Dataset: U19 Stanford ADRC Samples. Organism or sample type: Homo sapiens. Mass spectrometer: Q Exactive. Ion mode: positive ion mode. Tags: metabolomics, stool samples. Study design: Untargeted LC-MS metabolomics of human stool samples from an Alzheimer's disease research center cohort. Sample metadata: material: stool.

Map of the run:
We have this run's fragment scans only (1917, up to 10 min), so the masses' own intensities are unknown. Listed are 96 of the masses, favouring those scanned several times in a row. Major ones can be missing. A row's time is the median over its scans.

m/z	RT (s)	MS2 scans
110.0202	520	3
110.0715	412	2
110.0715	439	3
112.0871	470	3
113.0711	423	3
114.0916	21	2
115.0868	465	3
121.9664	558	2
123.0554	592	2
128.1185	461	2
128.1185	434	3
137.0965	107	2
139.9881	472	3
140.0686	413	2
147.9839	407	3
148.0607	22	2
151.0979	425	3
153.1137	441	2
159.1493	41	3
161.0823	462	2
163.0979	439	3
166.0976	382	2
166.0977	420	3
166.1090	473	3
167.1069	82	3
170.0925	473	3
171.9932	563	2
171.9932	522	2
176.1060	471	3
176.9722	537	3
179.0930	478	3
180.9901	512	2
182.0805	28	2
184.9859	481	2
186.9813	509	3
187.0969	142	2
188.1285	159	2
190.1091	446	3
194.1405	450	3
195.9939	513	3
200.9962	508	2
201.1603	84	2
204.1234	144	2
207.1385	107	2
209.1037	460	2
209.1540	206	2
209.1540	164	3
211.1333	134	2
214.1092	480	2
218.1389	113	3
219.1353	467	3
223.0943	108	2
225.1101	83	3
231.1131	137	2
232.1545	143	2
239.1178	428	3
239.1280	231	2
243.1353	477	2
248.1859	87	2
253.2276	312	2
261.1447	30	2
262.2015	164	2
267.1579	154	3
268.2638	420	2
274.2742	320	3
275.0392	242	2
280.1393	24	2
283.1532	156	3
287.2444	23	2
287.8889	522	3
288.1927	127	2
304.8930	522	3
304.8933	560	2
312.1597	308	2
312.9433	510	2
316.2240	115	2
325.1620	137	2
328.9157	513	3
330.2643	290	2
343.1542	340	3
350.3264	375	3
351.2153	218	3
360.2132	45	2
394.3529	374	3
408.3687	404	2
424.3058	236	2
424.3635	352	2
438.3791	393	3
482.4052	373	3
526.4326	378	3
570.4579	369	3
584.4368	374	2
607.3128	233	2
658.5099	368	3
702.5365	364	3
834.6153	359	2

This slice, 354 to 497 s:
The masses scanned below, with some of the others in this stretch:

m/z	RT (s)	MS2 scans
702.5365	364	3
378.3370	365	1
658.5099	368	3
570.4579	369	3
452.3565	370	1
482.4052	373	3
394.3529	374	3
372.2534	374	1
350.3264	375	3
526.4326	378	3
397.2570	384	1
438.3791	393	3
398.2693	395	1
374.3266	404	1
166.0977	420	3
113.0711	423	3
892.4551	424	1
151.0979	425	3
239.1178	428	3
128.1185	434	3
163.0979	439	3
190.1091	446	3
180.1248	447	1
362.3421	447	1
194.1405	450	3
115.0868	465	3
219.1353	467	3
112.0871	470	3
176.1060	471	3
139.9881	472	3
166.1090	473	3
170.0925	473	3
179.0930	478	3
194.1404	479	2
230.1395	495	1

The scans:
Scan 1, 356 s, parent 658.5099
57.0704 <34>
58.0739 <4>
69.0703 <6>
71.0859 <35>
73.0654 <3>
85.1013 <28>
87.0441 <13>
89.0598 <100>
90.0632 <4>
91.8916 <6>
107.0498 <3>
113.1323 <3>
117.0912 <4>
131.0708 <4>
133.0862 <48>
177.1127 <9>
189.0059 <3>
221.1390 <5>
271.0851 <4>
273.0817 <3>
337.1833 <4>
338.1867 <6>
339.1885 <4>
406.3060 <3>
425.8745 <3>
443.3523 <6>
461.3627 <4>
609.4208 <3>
[M+NH4]+ of C33H68O11; a weak lead is C13-Alcohol-10-ethoxylate, CCCCCCCCCCCCCOCCOCCOCCOCCOCCOCCOCCOCCOCCOCCO or something close to it. Class: Organooxygen compounds.
Ranked candidates for C33H68O11 [M+NH4]+:
C13-Alcohol-10-ethoxylate, CCCCCCCCCCCCCOCCOCCOCCOCCOCCOCCOCCOCCOCCOCCO, p=0.38
CC(C)CCCCCCCCCCOCCOCCOCCOCCOCCOCCOCCOCCOCCOCCO, p=0.04
other, p=0.58
Fragment ions:
m/z 221.1390 C10H21O5+
m/z 177.1127 C8H17O4+
m/z 133.0862 C6H13O3+
m/z 117.0912 C6H13O2+
m/z 89.0598 C4H9O2+
m/z 87.0441 C4H7O2+
m/z 85.1013 C6H13+
m/z 71.0859 C5H11+
m/z 69.0703 C5H9+
m/z 57.0704 C4H9+

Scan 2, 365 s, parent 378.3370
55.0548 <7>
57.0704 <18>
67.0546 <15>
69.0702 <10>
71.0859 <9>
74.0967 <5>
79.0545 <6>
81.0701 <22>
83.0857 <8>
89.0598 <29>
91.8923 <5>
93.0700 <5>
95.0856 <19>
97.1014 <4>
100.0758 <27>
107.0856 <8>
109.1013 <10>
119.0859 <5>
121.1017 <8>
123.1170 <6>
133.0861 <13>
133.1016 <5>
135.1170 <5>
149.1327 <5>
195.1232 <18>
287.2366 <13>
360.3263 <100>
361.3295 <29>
Ion formula C24H44NO2+; adduct and structure open.
Fragment ions:
m/z 360.3263 C24H42NO+
m/z 149.1327 C11H17+
m/z 135.1170 C10H15+
m/z 133.1016 C10H13+
m/z 123.1170 C9H15+
m/z 121.1017 C9H13+
m/z 119.0859 C9H11+
m/z 109.1013 C8H13+
m/z 107.0856 C8H11+
m/z 97.1014 C7H13+
m/z 95.0856 C7H11+
m/z 93.0700 C7H9+
m/z 83.0857 C6H11+
m/z 81.0701 C6H9+
m/z 79.0545 C6H7+
m/z 71.0859 C5H11+
m/z 69.0702 C5H9+
m/z 67.0546 C5H7+
m/z 57.0704 C4H9+
m/z 55.0548 C4H7+

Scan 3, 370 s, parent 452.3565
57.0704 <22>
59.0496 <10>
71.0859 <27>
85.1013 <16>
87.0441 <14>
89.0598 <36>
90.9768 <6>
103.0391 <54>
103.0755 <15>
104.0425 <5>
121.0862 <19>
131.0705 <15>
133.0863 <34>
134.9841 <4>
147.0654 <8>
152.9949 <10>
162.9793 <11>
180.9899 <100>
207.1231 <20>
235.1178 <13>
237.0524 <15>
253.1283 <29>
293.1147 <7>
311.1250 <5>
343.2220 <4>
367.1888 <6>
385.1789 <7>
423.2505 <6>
C23H50NO7+; most likely C23H46O7 as [M+NH4]+. No structure assigned.
Ranked candidates for C23H46O7 [M+NH4]+:
CCCCCCCCCCCCCOC(=O)COCCOCCOCCOCCO, p=0.29
CCCCCCCCCCCCCOCCOCCOCCOCCOCC(=O)O, p=0.05
other, p=0.66
Fragment ions:
m/z 253.1283 C10H21O7+
m/z 235.1178 C10H19O6+
m/z 207.1231 C9H19O5+
m/z 147.0654 C6H11O4+
m/z 133.0863 C6H13O3+
m/z 131.0705 C6H11O3+
m/z 121.0862 C5H13O3+
m/z 103.0755 C5H11O2+
m/z 103.0391 C4H7O3+
m/z 89.0598 C4H9O2+
m/z 87.0441 C4H7O2+
m/z 85.1013 C6H13+
m/z 71.0859 C5H11+
m/z 59.0496 C3H7O+
m/z 57.0704 C4H9+

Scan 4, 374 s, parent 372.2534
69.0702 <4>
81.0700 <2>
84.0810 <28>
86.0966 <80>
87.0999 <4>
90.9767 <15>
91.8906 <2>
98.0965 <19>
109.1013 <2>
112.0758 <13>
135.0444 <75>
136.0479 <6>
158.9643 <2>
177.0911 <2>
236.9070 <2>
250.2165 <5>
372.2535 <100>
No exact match. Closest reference: Piperolein B, O=C(CCCCCCC=Cc1ccc2c(c1)OCO2)N1CCCCC1 ([M+H]+ 344.2220), shifted by +28.0313 (+C2H4). Likely C23H33NO3, observed as [M+H]+. The formula is firmer than the structure.
Fragment ions:
m/z 372.2535 precursor
m/z 250.2165 C16H28NO+
m/z 177.0911 C11H13O2+
m/z 135.0444 C8H7O2+
m/z 112.0758 C6H10NO+
m/z 98.0965 C6H12N+
m/z 86.0966 C5H12N+
m/z 84.0810 C5H10N+
m/z 69.0702 C5H9+

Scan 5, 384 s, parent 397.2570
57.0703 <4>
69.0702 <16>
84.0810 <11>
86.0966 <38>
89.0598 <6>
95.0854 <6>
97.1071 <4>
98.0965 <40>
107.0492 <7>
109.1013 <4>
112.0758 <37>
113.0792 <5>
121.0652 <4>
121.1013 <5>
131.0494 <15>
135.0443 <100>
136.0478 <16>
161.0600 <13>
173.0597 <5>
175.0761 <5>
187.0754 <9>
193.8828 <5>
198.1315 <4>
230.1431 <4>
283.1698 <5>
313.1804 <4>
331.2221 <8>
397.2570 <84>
[M+H]+ of C25H33NO3; probably Piperchabamide c, O=C(C=CC=CCCCCCCC=Cc1ccc2c(c1)OCO2)N1CCCCC1 or a near isomer. The selected precursor is its M+1 isotope peak.

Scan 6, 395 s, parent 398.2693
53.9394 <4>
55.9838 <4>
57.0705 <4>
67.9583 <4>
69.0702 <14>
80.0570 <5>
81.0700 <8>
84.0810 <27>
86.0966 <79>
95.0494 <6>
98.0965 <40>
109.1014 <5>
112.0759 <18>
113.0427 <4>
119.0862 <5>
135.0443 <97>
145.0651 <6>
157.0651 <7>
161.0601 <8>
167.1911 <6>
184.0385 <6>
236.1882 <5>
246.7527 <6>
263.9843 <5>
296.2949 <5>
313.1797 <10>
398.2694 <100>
C25H36NO3+; most likely C25H35NO3 as [M+H]+. No structure assigned. Class: Benzodioxoles.
Ranked candidates for C25H35NO3 [M+H]+:
O=C(C=CCCCCCCCCC=Cc1ccc2c(c1)OCO2)N1CCCCC1, p=0.48
other, p=0.52
Fragment ions:
m/z 398.2694 precursor
m/z 313.1797 C20H25O3+
m/z 161.0601 C10H9O2+
m/z 157.0651 C11H9O+
m/z 145.0651 C10H9O+
m/z 135.0443 C8H7O2+
m/z 119.0862 C9H11+
m/z 112.0759 C6H10NO+
m/z 109.1014 C8H13+
m/z 98.0965 C6H12N+
m/z 95.0494 C6H7O+
m/z 86.0966 C5H12N+
m/z 84.0810 C5H10N+
m/z 81.0700 C6H9+
m/z 69.0702 C5H9+
m/z 57.0705 C4H9+

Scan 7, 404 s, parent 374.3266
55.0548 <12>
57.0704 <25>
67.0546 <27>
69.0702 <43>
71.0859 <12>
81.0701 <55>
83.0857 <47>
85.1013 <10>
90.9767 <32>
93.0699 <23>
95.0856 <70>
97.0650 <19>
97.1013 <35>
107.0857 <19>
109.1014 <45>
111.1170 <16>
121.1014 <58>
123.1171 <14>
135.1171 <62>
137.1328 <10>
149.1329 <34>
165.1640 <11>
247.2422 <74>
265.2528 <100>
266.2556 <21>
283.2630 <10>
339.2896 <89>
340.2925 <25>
Level 3: C21H40O4 | [M+NH4]+ | MG 18:1 or isomer. (monoacylglycerol).
Fragment ions:
m/z 339.2896 C21H39O3+
m/z 265.2528 C18H33O+
m/z 247.2422 C18H31+
m/z 165.1640 C12H21+
m/z 149.1329 C11H17+
m/z 137.1328 C10H17+
m/z 135.1171 C10H15+
m/z 123.1171 C9H15+
m/z 121.1014 C9H13+
m/z 111.1170 C8H15+
m/z 109.1014 C8H13+
m/z 107.0857 C8H11+
m/z 97.1013 C7H13+
m/z 97.0650 C6H9O+
m/z 95.0856 C7H11+
m/z 93.0699 C7H9+
m/z 85.1013 C6H13+
m/z 83.0857 C6H11+
m/z 81.0701 C6H9+
m/z 71.0859 C5H11+

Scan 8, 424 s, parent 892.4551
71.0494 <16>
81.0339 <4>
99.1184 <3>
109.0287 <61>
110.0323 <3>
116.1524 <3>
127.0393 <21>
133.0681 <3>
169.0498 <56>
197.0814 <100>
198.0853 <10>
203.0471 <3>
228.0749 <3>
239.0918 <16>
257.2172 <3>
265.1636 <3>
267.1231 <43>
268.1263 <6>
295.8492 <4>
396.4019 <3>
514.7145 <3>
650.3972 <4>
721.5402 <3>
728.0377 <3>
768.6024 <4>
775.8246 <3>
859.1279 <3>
C42H70NO19+; most likely C42H66O19 as [M+NH4]+. No structure assigned. Class: Organooxygen compounds.
Ranked candidates for C42H66O19 [M+NH4]+:
CC(=O)OC1C(OC(=O)C(C)C)C(COC(=O)C(C)C)OC1(COC(=O)C(C)C)OC1OC(COC(=O)C(C)C)C(OC(=O)C(C)C)C(OC(=O)C(C)C)C1OC(=O)C(C)C, p=0.19
CC(=O)OCC1OC(OC2OC(COC(=O)C(C)C)C(OC(=O)C(C)C)C(OC(=O)C(C)C)C2OC(=O)C(C)C)C(OC(=O)C(C)C)C(OC(=O)C(C)C)C1OC(=O)C(C)C, p=0.05
CC(=O)OC1C(COC(=O)C(C)C)OC(OC2OC(COC(=O)C(C)C)C(OC(=O)C(C)C)C(OC(=O)C(C)C)C2OC(=O)C(C)C)C(OC(=O)C(C)C)C1OC(=O)C(C)C, p=0.04
other, p=0.72
Fragment ions:
m/z 267.1231 C14H19O5+
m/z 239.0918 C12H15O5+
m/z 197.0814 C10H13O4+
m/z 169.0498 C8H9O4+
m/z 127.0393 C6H7O3+
m/z 109.0287 C6H5O2+
m/z 71.0494 C4H7O+

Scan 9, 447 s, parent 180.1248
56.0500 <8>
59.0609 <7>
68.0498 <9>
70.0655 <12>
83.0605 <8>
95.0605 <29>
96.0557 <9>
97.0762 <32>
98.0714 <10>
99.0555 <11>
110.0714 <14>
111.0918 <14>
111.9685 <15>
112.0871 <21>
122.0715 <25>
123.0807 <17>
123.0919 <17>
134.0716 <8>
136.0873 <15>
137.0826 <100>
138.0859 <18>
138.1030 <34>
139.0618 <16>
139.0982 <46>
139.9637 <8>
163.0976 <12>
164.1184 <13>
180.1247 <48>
Best ion formula, uncertain: C8H14N5+.
Fragment ions:
m/z 180.1247 precursor
m/z 163.0976 C8H11N4+
m/z 139.0982 C6H11N4+
m/z 138.1030 C7H12N3+
m/z 137.0826 C6H9N4+
m/z 136.0873 C7H10N3+
m/z 134.0716 C7H8N3+
m/z 123.0919 C7H11N2+
m/z 122.0715 C6H8N3+
m/z 112.0871 C5H10N3+
m/z 111.0918 C6H11N2+
m/z 110.0714 C5H8N3+
m/z 98.0714 C4H8N3+
m/z 97.0762 C5H9N2+
m/z 96.0557 C4H6N3+
m/z 95.0605 C5H7N2+
m/z 83.0605 C4H7N2+
m/z 70.0655 C4H8N+
m/z 68.0498 C4H6N+
m/z 59.0609 C2H7N2+
m/z 56.0500 C3H6N+

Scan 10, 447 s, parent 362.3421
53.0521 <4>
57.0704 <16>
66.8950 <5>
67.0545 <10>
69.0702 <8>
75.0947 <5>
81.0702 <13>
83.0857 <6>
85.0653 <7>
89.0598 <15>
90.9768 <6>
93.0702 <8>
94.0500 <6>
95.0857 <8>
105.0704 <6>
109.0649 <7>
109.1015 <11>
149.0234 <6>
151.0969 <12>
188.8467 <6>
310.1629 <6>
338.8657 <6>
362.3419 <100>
Ion formula C24H44NO+; adduct and structure open.
Fragment ions:
m/z 362.3419 precursor
m/z 109.1015 C8H13+
m/z 109.0649 C7H9O+
m/z 105.0704 C8H9+
m/z 95.0857 C7H11+
m/z 93.0702 C7H9+
m/z 85.0653 C5H9O+
m/z 83.0857 C6H11+
m/z 81.0702 C6H9+
m/z 69.0702 C5H9+
m/z 67.0545 C5H7+
m/z 57.0704 C4H9+

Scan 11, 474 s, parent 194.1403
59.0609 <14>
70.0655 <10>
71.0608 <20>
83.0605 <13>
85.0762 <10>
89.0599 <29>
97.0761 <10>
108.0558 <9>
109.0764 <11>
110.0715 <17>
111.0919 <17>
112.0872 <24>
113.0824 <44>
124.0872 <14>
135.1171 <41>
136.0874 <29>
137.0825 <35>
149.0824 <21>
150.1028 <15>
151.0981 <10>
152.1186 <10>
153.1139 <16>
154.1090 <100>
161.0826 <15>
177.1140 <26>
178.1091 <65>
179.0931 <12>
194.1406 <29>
Best ion formula, uncertain: C9H16N5+.
Fragment ions:
m/z 194.1406 precursor
m/z 178.1091 C8H12N5+
m/z 154.1090 C6H12N5+
m/z 153.1139 C7H13N4+
m/z 152.1186 C8H14N3+
m/z 151.0981 C7H11N4+
m/z 150.1028 C8H12N3+
m/z 149.0824 C7H9N4+
m/z 137.0825 C6H9N4+
m/z 136.0874 C7H10N3+
m/z 124.0872 C6H10N3+
m/z 113.0824 C4H9N4+
m/z 112.0872 C5H10N3+
m/z 111.0919 C6H11N2+
m/z 110.0715 C5H8N3+
m/z 109.0764 C6H9N2+
m/z 108.0558 C5H6N3+
m/z 97.0761 C5H9N2+
m/z 85.0762 C4H9N2+
m/z 83.0605 C4H7N2+
m/z 71.0608 C3H7N2+
m/z 70.0655 C4H8N+
m/z 59.0609 C2H7N2+

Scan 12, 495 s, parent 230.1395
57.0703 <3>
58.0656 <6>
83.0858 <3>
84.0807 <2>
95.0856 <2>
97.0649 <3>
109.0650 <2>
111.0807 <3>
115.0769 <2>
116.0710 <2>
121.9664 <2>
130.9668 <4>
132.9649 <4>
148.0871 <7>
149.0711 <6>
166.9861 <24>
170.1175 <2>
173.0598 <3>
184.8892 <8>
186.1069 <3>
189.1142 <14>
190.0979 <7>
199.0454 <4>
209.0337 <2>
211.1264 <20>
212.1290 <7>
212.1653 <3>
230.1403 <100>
Losses from the precursor: C2H4O2 to 170.1175. Fragments with one fitting formula: 170.1175 C9H16NO2+, 148.0871 C8H10N3+, 116.0710 C5H10NO2+, 111.0807 C7H11O+, 109.0650 C7H9O+, 97.0649 C6H9O+, 95.0856 C7H11+, 84.0807 C5H10N+, 83.0858 C6H11+, 58.0656 C3H8N+, 57.0703 C4H9+.

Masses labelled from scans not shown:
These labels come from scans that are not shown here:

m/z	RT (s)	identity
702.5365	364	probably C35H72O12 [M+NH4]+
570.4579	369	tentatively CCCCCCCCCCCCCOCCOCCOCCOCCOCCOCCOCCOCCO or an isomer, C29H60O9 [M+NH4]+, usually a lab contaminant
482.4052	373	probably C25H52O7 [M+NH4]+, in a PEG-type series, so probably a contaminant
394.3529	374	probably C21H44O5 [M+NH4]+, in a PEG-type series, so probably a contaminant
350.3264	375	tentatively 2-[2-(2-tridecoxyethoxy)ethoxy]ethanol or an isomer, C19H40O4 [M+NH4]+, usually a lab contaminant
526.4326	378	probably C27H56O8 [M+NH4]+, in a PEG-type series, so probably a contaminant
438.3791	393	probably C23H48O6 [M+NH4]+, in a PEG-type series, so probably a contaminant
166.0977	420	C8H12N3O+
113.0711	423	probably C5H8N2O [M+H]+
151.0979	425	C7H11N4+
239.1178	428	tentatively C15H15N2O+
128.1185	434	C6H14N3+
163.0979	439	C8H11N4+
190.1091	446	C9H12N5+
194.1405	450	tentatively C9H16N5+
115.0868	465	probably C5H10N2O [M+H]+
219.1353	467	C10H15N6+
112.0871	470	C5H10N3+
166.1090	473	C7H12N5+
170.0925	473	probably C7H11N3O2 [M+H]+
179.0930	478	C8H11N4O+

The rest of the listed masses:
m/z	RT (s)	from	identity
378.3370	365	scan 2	C24H44NO2+
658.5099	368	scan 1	tentatively C13-Alcohol-10-ethoxylate or an isomer, C33H68O11 [M+NH4]+, usually a lab contaminant
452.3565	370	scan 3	probably C23H46O7 [M+NH4]+
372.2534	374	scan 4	probably C23H33NO3 [M+H]+
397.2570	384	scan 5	perhaps an isotope peak of C25H34NO3+
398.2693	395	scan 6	probably C25H35NO3 [M+H]+
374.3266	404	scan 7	tentatively MG 18:1 or an isomer, C21H40O4 [M+NH4]+
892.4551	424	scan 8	probably C42H66O19 [M+NH4]+
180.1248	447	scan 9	tentatively C8H14N5+
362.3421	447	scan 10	C24H44NO+
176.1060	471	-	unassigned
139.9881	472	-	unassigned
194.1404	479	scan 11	tentatively C9H16N5+
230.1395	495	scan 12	unassigned